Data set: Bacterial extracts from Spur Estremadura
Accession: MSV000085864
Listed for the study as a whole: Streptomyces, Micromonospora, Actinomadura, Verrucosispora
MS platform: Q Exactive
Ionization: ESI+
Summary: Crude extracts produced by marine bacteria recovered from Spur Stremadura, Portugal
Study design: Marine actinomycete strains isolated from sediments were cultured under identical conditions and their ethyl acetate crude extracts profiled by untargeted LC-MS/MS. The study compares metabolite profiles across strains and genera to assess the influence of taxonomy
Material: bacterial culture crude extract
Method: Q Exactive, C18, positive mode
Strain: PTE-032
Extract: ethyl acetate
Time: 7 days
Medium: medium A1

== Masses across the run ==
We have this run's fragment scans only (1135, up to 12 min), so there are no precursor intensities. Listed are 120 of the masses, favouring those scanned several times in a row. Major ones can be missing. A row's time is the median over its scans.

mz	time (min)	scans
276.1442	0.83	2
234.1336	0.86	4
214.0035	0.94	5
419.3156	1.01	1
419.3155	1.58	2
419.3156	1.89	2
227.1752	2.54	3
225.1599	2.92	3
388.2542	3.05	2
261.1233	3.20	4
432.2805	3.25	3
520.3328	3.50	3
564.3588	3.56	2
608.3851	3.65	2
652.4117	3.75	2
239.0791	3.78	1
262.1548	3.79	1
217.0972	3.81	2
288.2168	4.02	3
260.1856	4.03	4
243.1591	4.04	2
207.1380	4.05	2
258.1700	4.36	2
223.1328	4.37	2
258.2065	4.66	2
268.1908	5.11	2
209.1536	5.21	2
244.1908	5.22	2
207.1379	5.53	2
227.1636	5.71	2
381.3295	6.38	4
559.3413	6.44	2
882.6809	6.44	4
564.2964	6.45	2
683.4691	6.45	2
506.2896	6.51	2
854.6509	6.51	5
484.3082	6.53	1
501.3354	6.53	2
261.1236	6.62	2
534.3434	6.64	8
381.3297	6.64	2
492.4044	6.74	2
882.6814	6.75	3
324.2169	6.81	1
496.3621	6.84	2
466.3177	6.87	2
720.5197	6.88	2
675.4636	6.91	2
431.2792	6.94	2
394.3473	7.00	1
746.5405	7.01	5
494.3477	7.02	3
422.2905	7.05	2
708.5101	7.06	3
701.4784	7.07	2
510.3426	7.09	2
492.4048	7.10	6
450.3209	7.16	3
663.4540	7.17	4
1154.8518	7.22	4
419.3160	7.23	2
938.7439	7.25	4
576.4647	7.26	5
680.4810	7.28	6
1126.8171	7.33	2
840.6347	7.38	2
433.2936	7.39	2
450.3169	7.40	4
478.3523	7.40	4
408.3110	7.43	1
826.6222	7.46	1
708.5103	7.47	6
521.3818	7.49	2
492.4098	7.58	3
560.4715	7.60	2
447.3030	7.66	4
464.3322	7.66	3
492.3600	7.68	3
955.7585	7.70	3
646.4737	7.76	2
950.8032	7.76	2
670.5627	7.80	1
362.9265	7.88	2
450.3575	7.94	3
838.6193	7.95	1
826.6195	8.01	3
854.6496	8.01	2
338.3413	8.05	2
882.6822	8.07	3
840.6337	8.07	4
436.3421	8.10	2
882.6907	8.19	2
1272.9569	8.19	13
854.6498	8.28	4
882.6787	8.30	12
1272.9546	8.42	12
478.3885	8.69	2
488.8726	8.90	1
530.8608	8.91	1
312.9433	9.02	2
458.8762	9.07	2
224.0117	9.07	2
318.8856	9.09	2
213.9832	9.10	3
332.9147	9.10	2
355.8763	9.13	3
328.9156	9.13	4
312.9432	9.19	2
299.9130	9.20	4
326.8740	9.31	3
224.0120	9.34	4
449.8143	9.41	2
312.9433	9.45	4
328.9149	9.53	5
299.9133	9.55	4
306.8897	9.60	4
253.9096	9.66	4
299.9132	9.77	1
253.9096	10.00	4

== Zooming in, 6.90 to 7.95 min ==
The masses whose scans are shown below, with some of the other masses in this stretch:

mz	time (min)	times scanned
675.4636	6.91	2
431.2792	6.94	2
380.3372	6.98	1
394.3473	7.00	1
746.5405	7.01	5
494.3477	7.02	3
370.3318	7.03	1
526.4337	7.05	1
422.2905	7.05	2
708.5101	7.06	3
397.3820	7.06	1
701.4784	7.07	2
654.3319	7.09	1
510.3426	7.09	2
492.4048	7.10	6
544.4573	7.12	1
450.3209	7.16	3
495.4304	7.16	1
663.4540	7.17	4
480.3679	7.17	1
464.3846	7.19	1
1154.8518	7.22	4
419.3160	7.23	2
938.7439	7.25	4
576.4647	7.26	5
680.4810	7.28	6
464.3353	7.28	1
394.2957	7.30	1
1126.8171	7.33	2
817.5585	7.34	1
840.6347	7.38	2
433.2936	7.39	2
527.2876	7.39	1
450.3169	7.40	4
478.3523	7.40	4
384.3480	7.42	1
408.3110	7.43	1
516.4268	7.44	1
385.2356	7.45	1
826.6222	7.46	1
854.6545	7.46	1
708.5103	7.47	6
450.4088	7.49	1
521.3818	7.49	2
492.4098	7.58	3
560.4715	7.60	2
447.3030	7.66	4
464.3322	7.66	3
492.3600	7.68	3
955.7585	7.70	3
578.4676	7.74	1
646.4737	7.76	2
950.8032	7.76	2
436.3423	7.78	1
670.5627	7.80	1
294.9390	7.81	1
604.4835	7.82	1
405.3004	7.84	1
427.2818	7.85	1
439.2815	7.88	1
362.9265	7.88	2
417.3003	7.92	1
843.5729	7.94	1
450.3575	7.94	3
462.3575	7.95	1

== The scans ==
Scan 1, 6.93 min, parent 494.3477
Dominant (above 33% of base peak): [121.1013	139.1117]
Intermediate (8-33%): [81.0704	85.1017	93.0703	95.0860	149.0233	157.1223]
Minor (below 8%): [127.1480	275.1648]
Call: The ion is C28H48NO6+.
Fragment ions: 81.0704: C6H9+; 85.1017: C6H13+; 93.0703: C7H9+; 95.0860: C7H11+; 121.1013: C9H13+; 127.1480: C9H19+; 139.1117: C9H15O+; 149.0233: C8H5O3+; 157.1223: C9H17O2+; 275.1648: C17H23O3+

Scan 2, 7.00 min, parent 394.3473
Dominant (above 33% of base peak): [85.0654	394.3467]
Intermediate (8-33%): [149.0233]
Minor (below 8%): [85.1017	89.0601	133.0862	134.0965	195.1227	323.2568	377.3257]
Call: Best ion formula, uncertain: C28H44N+. This spectrum alone may not be enough to confirm it.

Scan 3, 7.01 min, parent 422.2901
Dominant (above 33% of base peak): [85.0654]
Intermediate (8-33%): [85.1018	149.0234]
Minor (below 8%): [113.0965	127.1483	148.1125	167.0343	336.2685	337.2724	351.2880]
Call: Ion C24H40NO5+, likely [M+NH4]+ of C24H36O5; structure open.
Fragment ions: 85.0654: C5H9O+; 85.1018: C6H13+; 149.0234: C8H5O3+

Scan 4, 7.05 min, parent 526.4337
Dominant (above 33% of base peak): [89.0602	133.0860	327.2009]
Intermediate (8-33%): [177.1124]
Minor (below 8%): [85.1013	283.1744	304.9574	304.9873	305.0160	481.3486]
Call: Ion C27H60NO8+, likely [M+NH4]+ of C27H56O8; structure open. Likely class: Organooxygen compounds.
Fragment ions: 327.2009: C14H31O8+
Candidates for C27H56O8 [M+NH4]+, with the chance of each: CCCCCCCCCCCCCOCCOCCOCCOCCOCCOCCOCCO (0.19); CCCCCCCCCCCC(C)OCCOCCOCCOCCOCCOCCOCCO (in silico) (0.10); other (0.71)

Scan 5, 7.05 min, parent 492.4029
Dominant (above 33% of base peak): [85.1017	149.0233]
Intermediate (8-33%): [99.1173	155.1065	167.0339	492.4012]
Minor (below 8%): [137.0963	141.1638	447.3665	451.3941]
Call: Ion C30H54NO4+, likely [M+NH4]+ of C30H50O4; structure open. Likely class: Benzene and substituted derivatives.
Fragment ions: 85.1017: C6H13+; 99.1173: C7H15+; 137.0963: C9H13O+; 141.1638: C10H21+; 149.0233: C8H5O3+; 155.1065: C9H15O2+; 167.0339: C8H7O4+; 492.4012: C30H54NO4+ precursor
Candidates for C30H50O4 [M+NH4]+, with the chance of each: Diundecyl phthalate, CCCCCCCCCCCOC(=O)c1ccccc1C(=O)OCCCCCCCCCCC (0.04); bis(9-methyldecyl) benzene-1,4-dicarboxylate, CC(C)CCCCCCCCOC(=O)c1ccc(C(=O)OCCCCCCCCC(C)C)cc1 (0.03); CCCCCCCCCCCCOC(=O)c1ccc(C(=O)OCCCCCCCCCC)cc1 (in silico) (0.03); other (0.90)

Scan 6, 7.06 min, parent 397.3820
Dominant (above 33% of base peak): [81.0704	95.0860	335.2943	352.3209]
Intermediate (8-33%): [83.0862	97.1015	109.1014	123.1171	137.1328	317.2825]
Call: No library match. No confident formula. Fragments with one fitting formula: 137.1328 C10H17+, 123.1171 C9H15+, 109.1014 C8H13+, 97.1015 C7H13+, 95.0860 C7H11+, 83.0862 C6H11+, 81.0704 C6H9+.

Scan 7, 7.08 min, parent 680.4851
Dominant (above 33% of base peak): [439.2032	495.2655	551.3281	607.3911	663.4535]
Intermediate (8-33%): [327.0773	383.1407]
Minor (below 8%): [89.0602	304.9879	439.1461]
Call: Likely Tris(2,4-di-tert-butylphenyl)phosphate, CC(C)(C)c1ccc(OP(=O)(Oc2ccc(C(C)(C)C)cc2C(C)(C)C)Oc2ccc(C(C)(C)C)cc2C(C)(C)C)c(C(C)(C)C)c1 (C42H63O4P, [M+NH4]+). Likely class: Organic phosphoric acids and derivatives.
Fragment ions: 327.0773: C18H16O4P+; 383.1407: C22H24O4P+; 439.2032: C26H32O4P+; 495.2655: C30H40O4P+; 551.3281: C34H48O4P+; 607.3911: C38H56O4P+; 663.4535: C42H64O4P+
Candidates for C42H63O4P [M+NH4]+, with the chance of each: Tris(2,4-di-tert-butylphenyl)phosphate, CC(C)(C)c1ccc(OP(=O)(Oc2ccc(C(C)(C)C)cc2C(C)(C)C)Oc2ccc(C(C)(C)C)cc2C(C)(C)C)c(C(C)(C)C)c1 (0.75); other (0.25)

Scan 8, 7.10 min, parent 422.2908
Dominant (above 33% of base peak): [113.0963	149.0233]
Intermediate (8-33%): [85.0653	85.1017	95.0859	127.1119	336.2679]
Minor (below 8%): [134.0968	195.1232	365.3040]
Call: Best ion formula, uncertain: C24H40NO5+. A better scan would help confirm this.
Fragment ions: 85.0653: C5H9O+; 85.1017: C6H13+; 95.0859: C7H11+; 113.0963: C7H13O+; 127.1119: C8H15O+; 134.0968: C9H12N+; 149.0233: C8H5O3+; 195.1232: C8H19O5+

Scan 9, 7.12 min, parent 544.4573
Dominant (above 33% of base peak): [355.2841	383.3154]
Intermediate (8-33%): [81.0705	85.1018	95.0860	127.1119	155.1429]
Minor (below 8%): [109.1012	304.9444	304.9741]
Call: Ion C31H62NO6+, likely [M+NH4]+ of C31H58O6; structure open.
Fragment ions: 81.0705: C6H9+; 85.1018: C6H13+; 95.0860: C7H11+; 109.1012: C8H13+; 127.1119: C8H15O+; 155.1429: C10H19O+; 355.2841: C21H39O4+; 383.3154: C23H43O4+

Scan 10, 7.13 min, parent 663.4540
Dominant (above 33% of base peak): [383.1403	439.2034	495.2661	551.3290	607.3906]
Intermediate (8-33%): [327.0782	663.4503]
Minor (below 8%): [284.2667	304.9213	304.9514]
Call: Tentative: Tris(2,4-di-tert-butylphenyl)phosphate (C42H63O4P, [M+H]+), CC(C)(C)c1ccc(OP(=O)(Oc2ccc(C(C)(C)C)cc2C(C)(C)C)Oc2ccc(C(C)(C)C)cc2C(C)(C)C)c(C(C)(C)C)c1, or a close isomer.
Fragment ions: 383.1403: C22H24O4P+; 439.2034: C26H32O4P+; 495.2661: C30H40O4P+; 551.3290: C34H48O4P+; 607.3906: C38H56O4P+; 663.4503: C42H64O4P+ precursor

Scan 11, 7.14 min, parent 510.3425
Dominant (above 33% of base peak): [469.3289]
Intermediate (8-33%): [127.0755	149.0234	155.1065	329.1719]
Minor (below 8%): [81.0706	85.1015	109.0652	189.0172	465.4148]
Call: Best ion formula, uncertain: C28H48NO7+. A better scan would help confirm this. Much of the strong signal is not assigned to this ion.

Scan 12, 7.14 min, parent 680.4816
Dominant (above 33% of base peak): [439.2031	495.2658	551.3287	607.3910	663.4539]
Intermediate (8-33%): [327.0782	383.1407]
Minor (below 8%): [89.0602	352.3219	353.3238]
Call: Likely Tris(2,4-di-tert-butylphenyl)phosphate, CC(C)(C)c1ccc(OP(=O)(Oc2ccc(C(C)(C)C)cc2C(C)(C)C)Oc2ccc(C(C)(C)C)cc2C(C)(C)C)c(C(C)(C)C)c1 (C42H63O4P, [M+NH4]+).
Fragment ions: 327.0782: C18H16O4P+; 383.1407: C22H24O4P+; 439.2031: C26H32O4P+; 495.2658: C30H40O4P+; 551.3287: C34H48O4P+; 607.3910: C38H56O4P+; 663.4539: C42H64O4P+
Candidates for C42H63O4P [M+NH4]+, with the chance of each: Tris(2,4-di-tert-butylphenyl)phosphate, CC(C)(C)c1ccc(OP(=O)(Oc2ccc(C(C)(C)C)cc2C(C)(C)C)Oc2ccc(C(C)(C)C)cc2C(C)(C)C)c(C(C)(C)C)c1 (0.76); other (0.24)

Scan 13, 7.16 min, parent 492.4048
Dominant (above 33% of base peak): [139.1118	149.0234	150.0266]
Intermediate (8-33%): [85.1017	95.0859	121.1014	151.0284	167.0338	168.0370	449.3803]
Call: Ion C30H54NO4+, likely [M+NH4]+ of C30H50O4; structure open. Likely class: Benzene and substituted derivatives. A better scan would help confirm this.
Fragment ions: 85.1017: C6H13+; 95.0859: C7H11+; 121.1014: C9H13+; 139.1118: C9H15O+; 149.0234: C8H5O3+; 167.0338: C8H7O4+
Candidates for C30H50O4 [M+NH4]+, with the chance of each: Diundecyl phthalate, CCCCCCCCCCCOC(=O)c1ccccc1C(=O)OCCCCCCCCCCC (0.04); bis(9-methyldecyl) benzene-1,4-dicarboxylate, CC(C)CCCCCCCCOC(=O)c1ccc(C(=O)OCCCCCCCCC(C)C)cc1 (0.03); CCCCCCCCCCCCOC(=O)c1ccc(C(=O)OCCCCCCCCCC)cc1 (in silico) (0.03); other (0.90)

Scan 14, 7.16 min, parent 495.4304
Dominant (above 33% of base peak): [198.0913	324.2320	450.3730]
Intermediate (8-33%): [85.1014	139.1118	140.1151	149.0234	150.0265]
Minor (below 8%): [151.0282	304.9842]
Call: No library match. Candidate ion formulas, none certain: C33H55N2O+ 0.54. If right, neutral C33H54N2O, [M+H]+. If C33H55N2O+: fragment formulas: 450.3730 C31H48NO+, 324.2320 C22H30NO+, 198.0913 C13H12NO+, 139.1118 C9H15O+, 85.1014 C6H13+. Precursor loses C2H7N to 450.3730.

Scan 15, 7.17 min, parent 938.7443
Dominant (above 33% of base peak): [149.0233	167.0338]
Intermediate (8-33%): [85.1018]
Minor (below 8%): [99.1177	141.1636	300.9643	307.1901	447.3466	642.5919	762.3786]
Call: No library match. No confident formula. Fragments with one fitting formula: 141.1636 C10H21+, 85.1018 C6H13+.

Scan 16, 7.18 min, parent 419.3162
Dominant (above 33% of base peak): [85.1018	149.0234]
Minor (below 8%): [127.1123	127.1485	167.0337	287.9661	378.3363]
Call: Ion C26H43O4+, likely [M+H]+ of C26H42O4; structure open. Likely class: Benzene and substituted derivatives.
Fragment ions: 85.1018: C6H13+; 149.0234: C8H5O3+; 167.0337: C8H7O4+

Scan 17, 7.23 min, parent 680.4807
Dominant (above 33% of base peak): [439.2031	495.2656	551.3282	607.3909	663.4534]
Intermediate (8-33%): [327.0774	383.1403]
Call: Likely Tris(2,4-di-tert-butylphenyl)phosphate, CC(C)(C)c1ccc(OP(=O)(Oc2ccc(C(C)(C)C)cc2C(C)(C)C)Oc2ccc(C(C)(C)C)cc2C(C)(C)C)c(C(C)(C)C)c1 (C42H63O4P, [M+NH4]+). Likely class: Organic phosphoric acids and derivatives.
Fragment ions: 327.0774: C18H16O4P+; 383.1403: C22H24O4P+; 439.2031: C26H32O4P+; 495.2656: C30H40O4P+; 551.3282: C34H48O4P+; 607.3909: C38H56O4P+; 663.4534: C42H64O4P+
Candidates for C42H63O4P [M+NH4]+, with the chance of each: Tris(2,4-di-tert-butylphenyl)phosphate, CC(C)(C)c1ccc(OP(=O)(Oc2ccc(C(C)(C)C)cc2C(C)(C)C)Oc2ccc(C(C)(C)C)cc2C(C)(C)C)c(C(C)(C)C)c1 (0.76); other (0.24)

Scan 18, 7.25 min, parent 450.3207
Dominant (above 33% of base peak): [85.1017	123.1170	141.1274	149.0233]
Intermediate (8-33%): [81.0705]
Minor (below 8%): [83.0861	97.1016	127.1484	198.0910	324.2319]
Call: Ion C26H44NO5+, likely [M+NH4]+ of C26H40O5; structure open. Likely class: Benzene and substituted derivatives.
Fragment ions: 81.0705: C6H9+; 83.0861: C6H11+; 85.1017: C6H13+; 97.1016: C7H13+; 123.1170: C9H15+; 127.1484: C9H19+; 141.1274: C9H17O+; 149.0233: C8H5O3+

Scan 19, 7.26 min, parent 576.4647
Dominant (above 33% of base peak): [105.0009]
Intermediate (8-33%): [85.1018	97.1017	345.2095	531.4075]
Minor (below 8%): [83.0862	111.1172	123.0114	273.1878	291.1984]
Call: Ion C32H66NO5S+, likely [M+NH4]+ of C32H62O5S; structure open.
Fragment ions: 83.0862: C6H11+; 85.1018: C6H13+; 97.1017: C7H13+; 105.0009: C3H5O2S+; 111.1172: C8H15+; 123.0114: C3H7O3S+; 273.1878: C15H29O2S+; 531.4075: C30H59O5S+

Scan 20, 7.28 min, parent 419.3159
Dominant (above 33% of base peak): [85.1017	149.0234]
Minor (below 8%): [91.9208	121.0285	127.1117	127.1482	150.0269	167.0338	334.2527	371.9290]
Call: Likely Diisononyl phthalate, CC(C)CCCCCCOC(=O)c1ccccc1C(=O)OCCCCCCC(C)C or a close isomer (C26H42O4, [M+H]+). Likely class: Benzene and substituted derivatives.
Fragment ions: 85.1017: C6H13+; 149.0234: C8H5O3+
Candidates for C26H42O4 [M+H]+, with the chance of each: Diisononyl phthalate, CC(C)CCCCCCOC(=O)c1ccccc1C(=O)OCCCCCCC(C)C (0.31); Bis(3,5,5-trimethylhexyl) phthalate, CC(CCOC(=O)c1ccccc1C(=O)OCCC(C)CC(C)(C)C)CC(C)(C)C (0.04); other (0.65)

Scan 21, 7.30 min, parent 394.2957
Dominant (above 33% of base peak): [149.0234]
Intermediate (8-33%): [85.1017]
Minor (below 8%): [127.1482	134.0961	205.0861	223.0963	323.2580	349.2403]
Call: Ion C23H40NO4+, likely [M+NH4]+ of C23H36O4; structure open. Likely class: Benzene and substituted derivatives.
Fragment ions: 85.1017: C6H13+; 149.0234: C8H5O3+; 205.0861: C12H13O3+; 223.0963: C12H15O4+

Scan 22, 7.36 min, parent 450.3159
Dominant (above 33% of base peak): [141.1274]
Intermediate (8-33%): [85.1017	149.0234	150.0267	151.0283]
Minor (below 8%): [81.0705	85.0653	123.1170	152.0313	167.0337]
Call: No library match. No confident formula. Fragments with one fitting formula: 123.1170 C9H15+, 85.1017 C6H13+.

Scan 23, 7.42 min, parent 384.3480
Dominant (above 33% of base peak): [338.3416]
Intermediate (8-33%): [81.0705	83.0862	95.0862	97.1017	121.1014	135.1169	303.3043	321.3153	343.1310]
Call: Ion C23H46NO3+, likely [M+H]+ of C23H45NO3; structure open.
Fragment ions: 81.0705: C6H9+; 83.0862: C6H11+; 95.0862: C7H11+; 97.1017: C7H13+; 121.1014: C9H13+; 135.1169: C10H15+; 303.3043: C22H39+; 321.3153: C22H41O+; 338.3416: C22H44NO+
Candidates for C23H45NO3 [M+H]+, with the chance of each: 23-amino-23-oxotricosanoic acid, NC(=O)CCCCCCCCCCCCCCCCCCCCCC(=O)O (0.14); other (0.86)

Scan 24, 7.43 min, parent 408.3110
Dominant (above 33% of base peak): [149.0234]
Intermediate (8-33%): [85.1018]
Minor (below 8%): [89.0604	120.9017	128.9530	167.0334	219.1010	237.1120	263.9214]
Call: Ion C24H42NO4+, likely [M+NH4]+ of C24H38O4; structure open. Likely class: Benzene and substituted derivatives.
Fragment ions: 85.1018: C6H13+; 149.0234: C8H5O3+; 167.0334: C8H7O4+

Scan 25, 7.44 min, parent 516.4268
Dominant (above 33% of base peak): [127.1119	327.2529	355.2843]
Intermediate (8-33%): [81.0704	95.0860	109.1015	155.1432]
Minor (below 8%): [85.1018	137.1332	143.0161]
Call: Ion C29H58NO6+, likely [M+NH4]+ of C29H54O6; structure open.
Fragment ions: 81.0704: C6H9+; 85.1018: C6H13+; 95.0860: C7H11+; 109.1015: C8H13+; 127.1119: C8H15O+; 155.1432: C10H19O+; 327.2529: C19H35O4+; 355.2843: C21H39O4+

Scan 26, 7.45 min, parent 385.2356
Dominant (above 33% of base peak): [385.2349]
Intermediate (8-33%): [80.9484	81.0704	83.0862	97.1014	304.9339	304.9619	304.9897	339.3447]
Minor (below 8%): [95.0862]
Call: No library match. No confident formula. Fragments with one fitting formula: 97.1014 C7H13+, 95.0862 C7H11+, 83.0862 C6H11+, 81.0704 C6H9+.

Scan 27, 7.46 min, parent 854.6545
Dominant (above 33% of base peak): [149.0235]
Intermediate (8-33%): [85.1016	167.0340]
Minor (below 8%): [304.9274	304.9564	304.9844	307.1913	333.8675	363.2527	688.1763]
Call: Best ion formula, uncertain: C52H88NO8+. Another ion of the same compound would help confirm this.
Fragment ions: 85.1016: C6H13+; 149.0235: C8H5O3+; 167.0340: C8H7O4+; 307.1913: C18H27O4+

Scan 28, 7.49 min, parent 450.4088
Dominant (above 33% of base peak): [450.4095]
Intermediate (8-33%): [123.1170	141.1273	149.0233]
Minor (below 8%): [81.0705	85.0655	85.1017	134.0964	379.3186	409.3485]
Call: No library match. No confident formula. Fragments with one fitting formula: 134.0964 C9H12N+, 123.1170 C9H15+, 85.1017 C6H13+, 85.0655 C5H9O+, 81.0705 C6H9+.

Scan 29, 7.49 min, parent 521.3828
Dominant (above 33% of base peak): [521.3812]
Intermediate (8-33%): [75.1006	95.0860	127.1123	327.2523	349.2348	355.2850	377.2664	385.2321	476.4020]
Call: Elutes with scan 25, and the two masses fit one molecule, C29H54O6, as [M+NH4]+ there and [M+Na]+ here. So this ion is probably C29H54NaO6+.
Fragment ions: 95.0860: C7H11+; 127.1123: C8H15O+; 349.2348: C19H34NaO4+; 377.2664: C21H38NaO4+; 521.3812: C29H54NaO6+ precursor

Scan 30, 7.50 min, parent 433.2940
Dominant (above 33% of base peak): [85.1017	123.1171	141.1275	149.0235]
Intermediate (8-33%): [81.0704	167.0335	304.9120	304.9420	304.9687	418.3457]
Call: Ion C26H41O5+, likely [M+H]+ of C26H40O5; structure open. Likely class: Benzene and substituted derivatives.
Fragment ions: 81.0704: C6H9+; 85.1017: C6H13+; 123.1171: C9H15+; 141.1275: C9H17O+; 149.0235: C8H5O3+; 167.0335: C8H7O4+

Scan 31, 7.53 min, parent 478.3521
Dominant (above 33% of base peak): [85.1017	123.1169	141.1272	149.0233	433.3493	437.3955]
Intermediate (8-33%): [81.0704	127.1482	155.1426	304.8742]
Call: Best ion formula, uncertain: C28H48NO5+.
Fragment ions: 81.0704: C6H9+; 85.1017: C6H13+; 123.1169: C9H15+; 127.1482: C9H19+; 141.1272: C9H17O+; 149.0233: C8H5O3+; 155.1426: C10H19O+

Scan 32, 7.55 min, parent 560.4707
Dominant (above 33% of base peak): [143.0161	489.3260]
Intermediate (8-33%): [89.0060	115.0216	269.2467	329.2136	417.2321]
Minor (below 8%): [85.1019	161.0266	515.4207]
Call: Tentatively dodecyl 3-(3-oxo-3-tetradecoxypropyl)sulfanylpropanoate, CCCCCCCCCCCCCCOC(=O)CCSCCC(=O)OCCCCCCCCCCCC or a related isomer (C32H62O4S, [M+NH4]+). A better scan would help confirm this.
Fragment ions: 85.1019: C6H13+; 89.0060: C3H5OS+; 115.0216: C5H7OS+; 143.0161: C6H7O2S+; 161.0266: C6H9O3S+; 269.2467: C17H33O2+

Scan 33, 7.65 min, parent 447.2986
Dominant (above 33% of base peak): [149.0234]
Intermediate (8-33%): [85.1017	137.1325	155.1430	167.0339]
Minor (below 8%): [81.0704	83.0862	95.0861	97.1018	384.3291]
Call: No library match. No confident formula. Fragments with one fitting formula: 137.1325 C10H17+, 95.0861 C7H11+, 85.1017 C6H13+, 81.0704 C6H9+.

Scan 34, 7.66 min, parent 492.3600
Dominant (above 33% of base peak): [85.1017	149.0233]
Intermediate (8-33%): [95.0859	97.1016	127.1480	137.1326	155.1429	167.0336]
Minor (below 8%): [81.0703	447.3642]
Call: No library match. No confident formula. Fragments with one fitting formula: 137.1326 C10H17+, 127.1480 C9H19+, 97.1016 C7H13+, 95.0859 C7H11+, 85.1017 C6H13+, 81.0703 C6H9+.

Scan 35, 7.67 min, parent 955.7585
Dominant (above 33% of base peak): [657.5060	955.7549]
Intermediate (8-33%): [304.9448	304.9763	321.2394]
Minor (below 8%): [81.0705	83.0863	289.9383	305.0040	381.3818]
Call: Best ion formula, uncertain: C57H104NaO9+.
Fragment ions: 81.0705: C6H9+; 83.0863: C6H11+; 321.2394: C18H34NaO3+; 657.5060: C39H70NaO6+; 955.7549: C57H104NaO9+ precursor

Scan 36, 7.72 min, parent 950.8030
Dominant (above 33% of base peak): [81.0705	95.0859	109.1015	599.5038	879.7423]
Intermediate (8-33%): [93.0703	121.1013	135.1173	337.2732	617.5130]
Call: Best ion formula, uncertain: C57H108NO9+.
Fragment ions: 81.0705: C6H9+; 93.0703: C7H9+; 95.0859: C7H11+; 109.1015: C8H13+; 121.1013: C9H13+; 135.1173: C10H15+; 337.2732: C21H37O3+; 617.5130: C39H69O5+; 879.7423: C57H99O6+

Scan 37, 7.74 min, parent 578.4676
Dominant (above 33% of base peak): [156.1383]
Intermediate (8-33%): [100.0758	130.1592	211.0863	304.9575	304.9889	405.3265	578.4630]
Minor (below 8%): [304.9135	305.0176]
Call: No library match. No confident formula. Fragments with one fitting formula: 130.1592 C8H20N+.

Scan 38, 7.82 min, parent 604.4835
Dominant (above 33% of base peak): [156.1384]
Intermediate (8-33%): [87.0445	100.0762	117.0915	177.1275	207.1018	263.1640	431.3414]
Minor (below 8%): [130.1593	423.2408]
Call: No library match. No confident formula. Fragments with one fitting formula: 130.1593 C8H20N+, 87.0445 C4H7O2+.

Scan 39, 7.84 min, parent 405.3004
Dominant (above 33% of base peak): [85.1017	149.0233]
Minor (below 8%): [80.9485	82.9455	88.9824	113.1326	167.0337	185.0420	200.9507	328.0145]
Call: Tentatively 2-O-(6-methylheptyl) 1-O-nonyl benzene-1,2-dicarboxylate, CCCCCCCCCOC(=O)c1ccccc1C(=O)OCCCCCC(C)C or a related isomer (C25H40O4, [M+H]+). Likely class: Benzene and substituted derivatives.
Fragment ions: 85.1017: C6H13+; 149.0233: C8H5O3+; 167.0337: C8H7O4+

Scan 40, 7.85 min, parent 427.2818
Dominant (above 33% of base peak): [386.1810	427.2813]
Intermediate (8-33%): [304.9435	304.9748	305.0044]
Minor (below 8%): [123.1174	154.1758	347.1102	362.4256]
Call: Elutes with scan 39, and together they fit one molecule, C25H40O4, as [M+H]+ there and [M+Na]+ here. That would make the ion C25H40NaO4+.

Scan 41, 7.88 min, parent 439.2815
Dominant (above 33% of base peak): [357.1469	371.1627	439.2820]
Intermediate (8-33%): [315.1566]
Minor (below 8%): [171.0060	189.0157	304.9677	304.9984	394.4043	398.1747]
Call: Best ion formula, uncertain: C26H40NaO4+. Another ion of the same compound would help confirm this. Much of the strong signal is not assigned to this ion.

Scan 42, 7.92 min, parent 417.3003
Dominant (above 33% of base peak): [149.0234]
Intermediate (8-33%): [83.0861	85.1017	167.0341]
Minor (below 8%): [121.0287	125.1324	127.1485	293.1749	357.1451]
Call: Level 3: related to the [M+H]+ ion of a known compound, CC(CC(=O)OCC=CCO)C1CCC2C3CCC4CC(O)CCC4(C)C3CCC12C, with -CH4 (-16.0313 Da). Ion C26H41O4+, neutral C26H40O4. Treat the relationship as a lead only.
Fragment ions: 83.0861: C6H11+; 85.1017: C6H13+; 121.0287: C7H5O2+; 125.1324: C9H17+; 127.1485: C9H19+; 149.0234: C8H5O3+; 167.0341: C8H7O4+

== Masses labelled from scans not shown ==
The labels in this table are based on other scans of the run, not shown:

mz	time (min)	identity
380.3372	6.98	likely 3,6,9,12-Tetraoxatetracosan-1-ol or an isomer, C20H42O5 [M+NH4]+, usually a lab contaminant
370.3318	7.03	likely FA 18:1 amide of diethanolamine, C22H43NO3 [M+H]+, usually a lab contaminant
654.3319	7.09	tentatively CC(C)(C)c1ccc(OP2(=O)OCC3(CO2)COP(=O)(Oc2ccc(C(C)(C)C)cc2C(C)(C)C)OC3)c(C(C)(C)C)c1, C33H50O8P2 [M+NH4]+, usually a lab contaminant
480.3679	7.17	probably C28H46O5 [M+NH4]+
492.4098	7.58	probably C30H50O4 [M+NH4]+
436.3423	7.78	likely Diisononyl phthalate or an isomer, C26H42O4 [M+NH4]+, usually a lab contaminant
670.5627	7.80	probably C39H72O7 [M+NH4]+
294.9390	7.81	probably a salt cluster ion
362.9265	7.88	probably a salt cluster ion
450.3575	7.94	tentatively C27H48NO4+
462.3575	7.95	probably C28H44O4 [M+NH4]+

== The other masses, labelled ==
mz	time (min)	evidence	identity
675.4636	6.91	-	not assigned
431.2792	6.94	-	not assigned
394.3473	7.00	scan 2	tentatively C28H44N+
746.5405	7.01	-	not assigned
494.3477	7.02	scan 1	C28H48NO6+
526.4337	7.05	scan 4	probably C27H56O8 [M+NH4]+
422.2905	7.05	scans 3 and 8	probably C24H36O5 [M+NH4]+
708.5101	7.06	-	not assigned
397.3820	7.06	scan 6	not assigned
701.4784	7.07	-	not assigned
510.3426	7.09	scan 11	tentatively C28H48NO7+ (the spectrum may be mixed)
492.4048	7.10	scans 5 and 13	probably C30H50O4 [M+NH4]+
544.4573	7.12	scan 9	probably C31H58O6 [M+NH4]+
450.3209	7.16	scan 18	probably C26H40O5 [M+NH4]+
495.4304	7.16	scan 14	not assigned
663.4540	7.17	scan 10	tentatively Tris(2,4-di-tert-butylphenyl)phosphate or an isomer, C42H63O4P [M+H]+, usually a lab contaminant
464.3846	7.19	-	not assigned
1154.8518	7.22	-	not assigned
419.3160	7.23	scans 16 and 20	likely Diisononyl phthalate or an isomer, C26H42O4 [M+H]+, usually a lab contaminant
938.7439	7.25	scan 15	not assigned
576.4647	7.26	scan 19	probably C32H62O5S [M+NH4]+
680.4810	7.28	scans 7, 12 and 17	likely Tris(2,4-di-tert-butylphenyl)phosphate, C42H63O4P [M+NH4]+, usually a lab contaminant
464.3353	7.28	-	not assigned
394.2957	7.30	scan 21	probably C23H36O4 [M+NH4]+
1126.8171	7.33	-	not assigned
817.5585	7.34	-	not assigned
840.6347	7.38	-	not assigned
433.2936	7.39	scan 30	probably C26H40O5 [M+H]+
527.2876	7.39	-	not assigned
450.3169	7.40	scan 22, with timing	probably [M+NH4]+ of the molecule that gives 433.2936 (C26H40O5)
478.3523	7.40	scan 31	tentatively C28H48NO5+
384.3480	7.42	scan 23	probably C23H45NO3 [M+H]+
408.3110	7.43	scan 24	probably C24H38O4 [M+NH4]+
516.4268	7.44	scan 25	probably C29H54O6 [M+NH4]+
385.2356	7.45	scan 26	not assigned
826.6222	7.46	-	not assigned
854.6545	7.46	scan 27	tentatively C52H88NO8+
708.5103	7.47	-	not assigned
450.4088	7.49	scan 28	not assigned
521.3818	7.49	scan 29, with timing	probably [M+Na]+ of the molecule that gives 516.4268 (C29H54O6)
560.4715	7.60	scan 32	tentatively dodecyl 3-(3-oxo-3-tetradecoxypropyl)sulfanylpropanoate or an isomer, C32H62O4S [M+NH4]+, usually a lab contaminant
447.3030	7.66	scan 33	not assigned
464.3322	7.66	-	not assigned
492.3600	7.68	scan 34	not assigned
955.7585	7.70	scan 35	tentatively C57H104NaO9+
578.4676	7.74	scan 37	not assigned
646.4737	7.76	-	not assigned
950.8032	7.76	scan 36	tentatively C57H108NO9+
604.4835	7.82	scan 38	not assigned
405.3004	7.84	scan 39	tentatively 2-O-(6-methylheptyl) 1-O-nonyl benzene-1,2-dicarboxylate or an isomer, C25H40O4 [M+H]+, usually a lab contaminant
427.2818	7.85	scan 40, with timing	probably [M+Na]+ of the molecule that gives 405.3004 (C25H40O4), usually a lab contaminant
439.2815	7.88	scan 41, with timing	probably [M+Na]+ of the molecule that gives 417.3003 (C26H40O4)
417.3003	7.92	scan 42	probably C26H40O4 [M+H]+
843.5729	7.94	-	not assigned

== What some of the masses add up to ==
- At 7.39 min, 2 masses probably come from one molecule, C26H40O5: 433.2936 [M+H]+ and 450.3169 [M+NH4]+.
- At 7.44 min, 2 masses probably come from one molecule, C29H54O6: 516.4268 [M+NH4]+ and 521.3818 [M+Na]+.
- At 7.84 min, 2 masses probably come from one molecule, tentatively 2-O-(6-methylheptyl) 1-O-nonyl benzene-1,2-dicarboxylate or an isomer (C25H40O4), usually a lab contaminant: 405.3004 [M+H]+ and 427.2818 [M+Na]+.
- At 7.92 min, 2 masses probably come from one molecule, C26H40O4: 417.3003 [M+H]+ and 439.2815 [M+Na]+.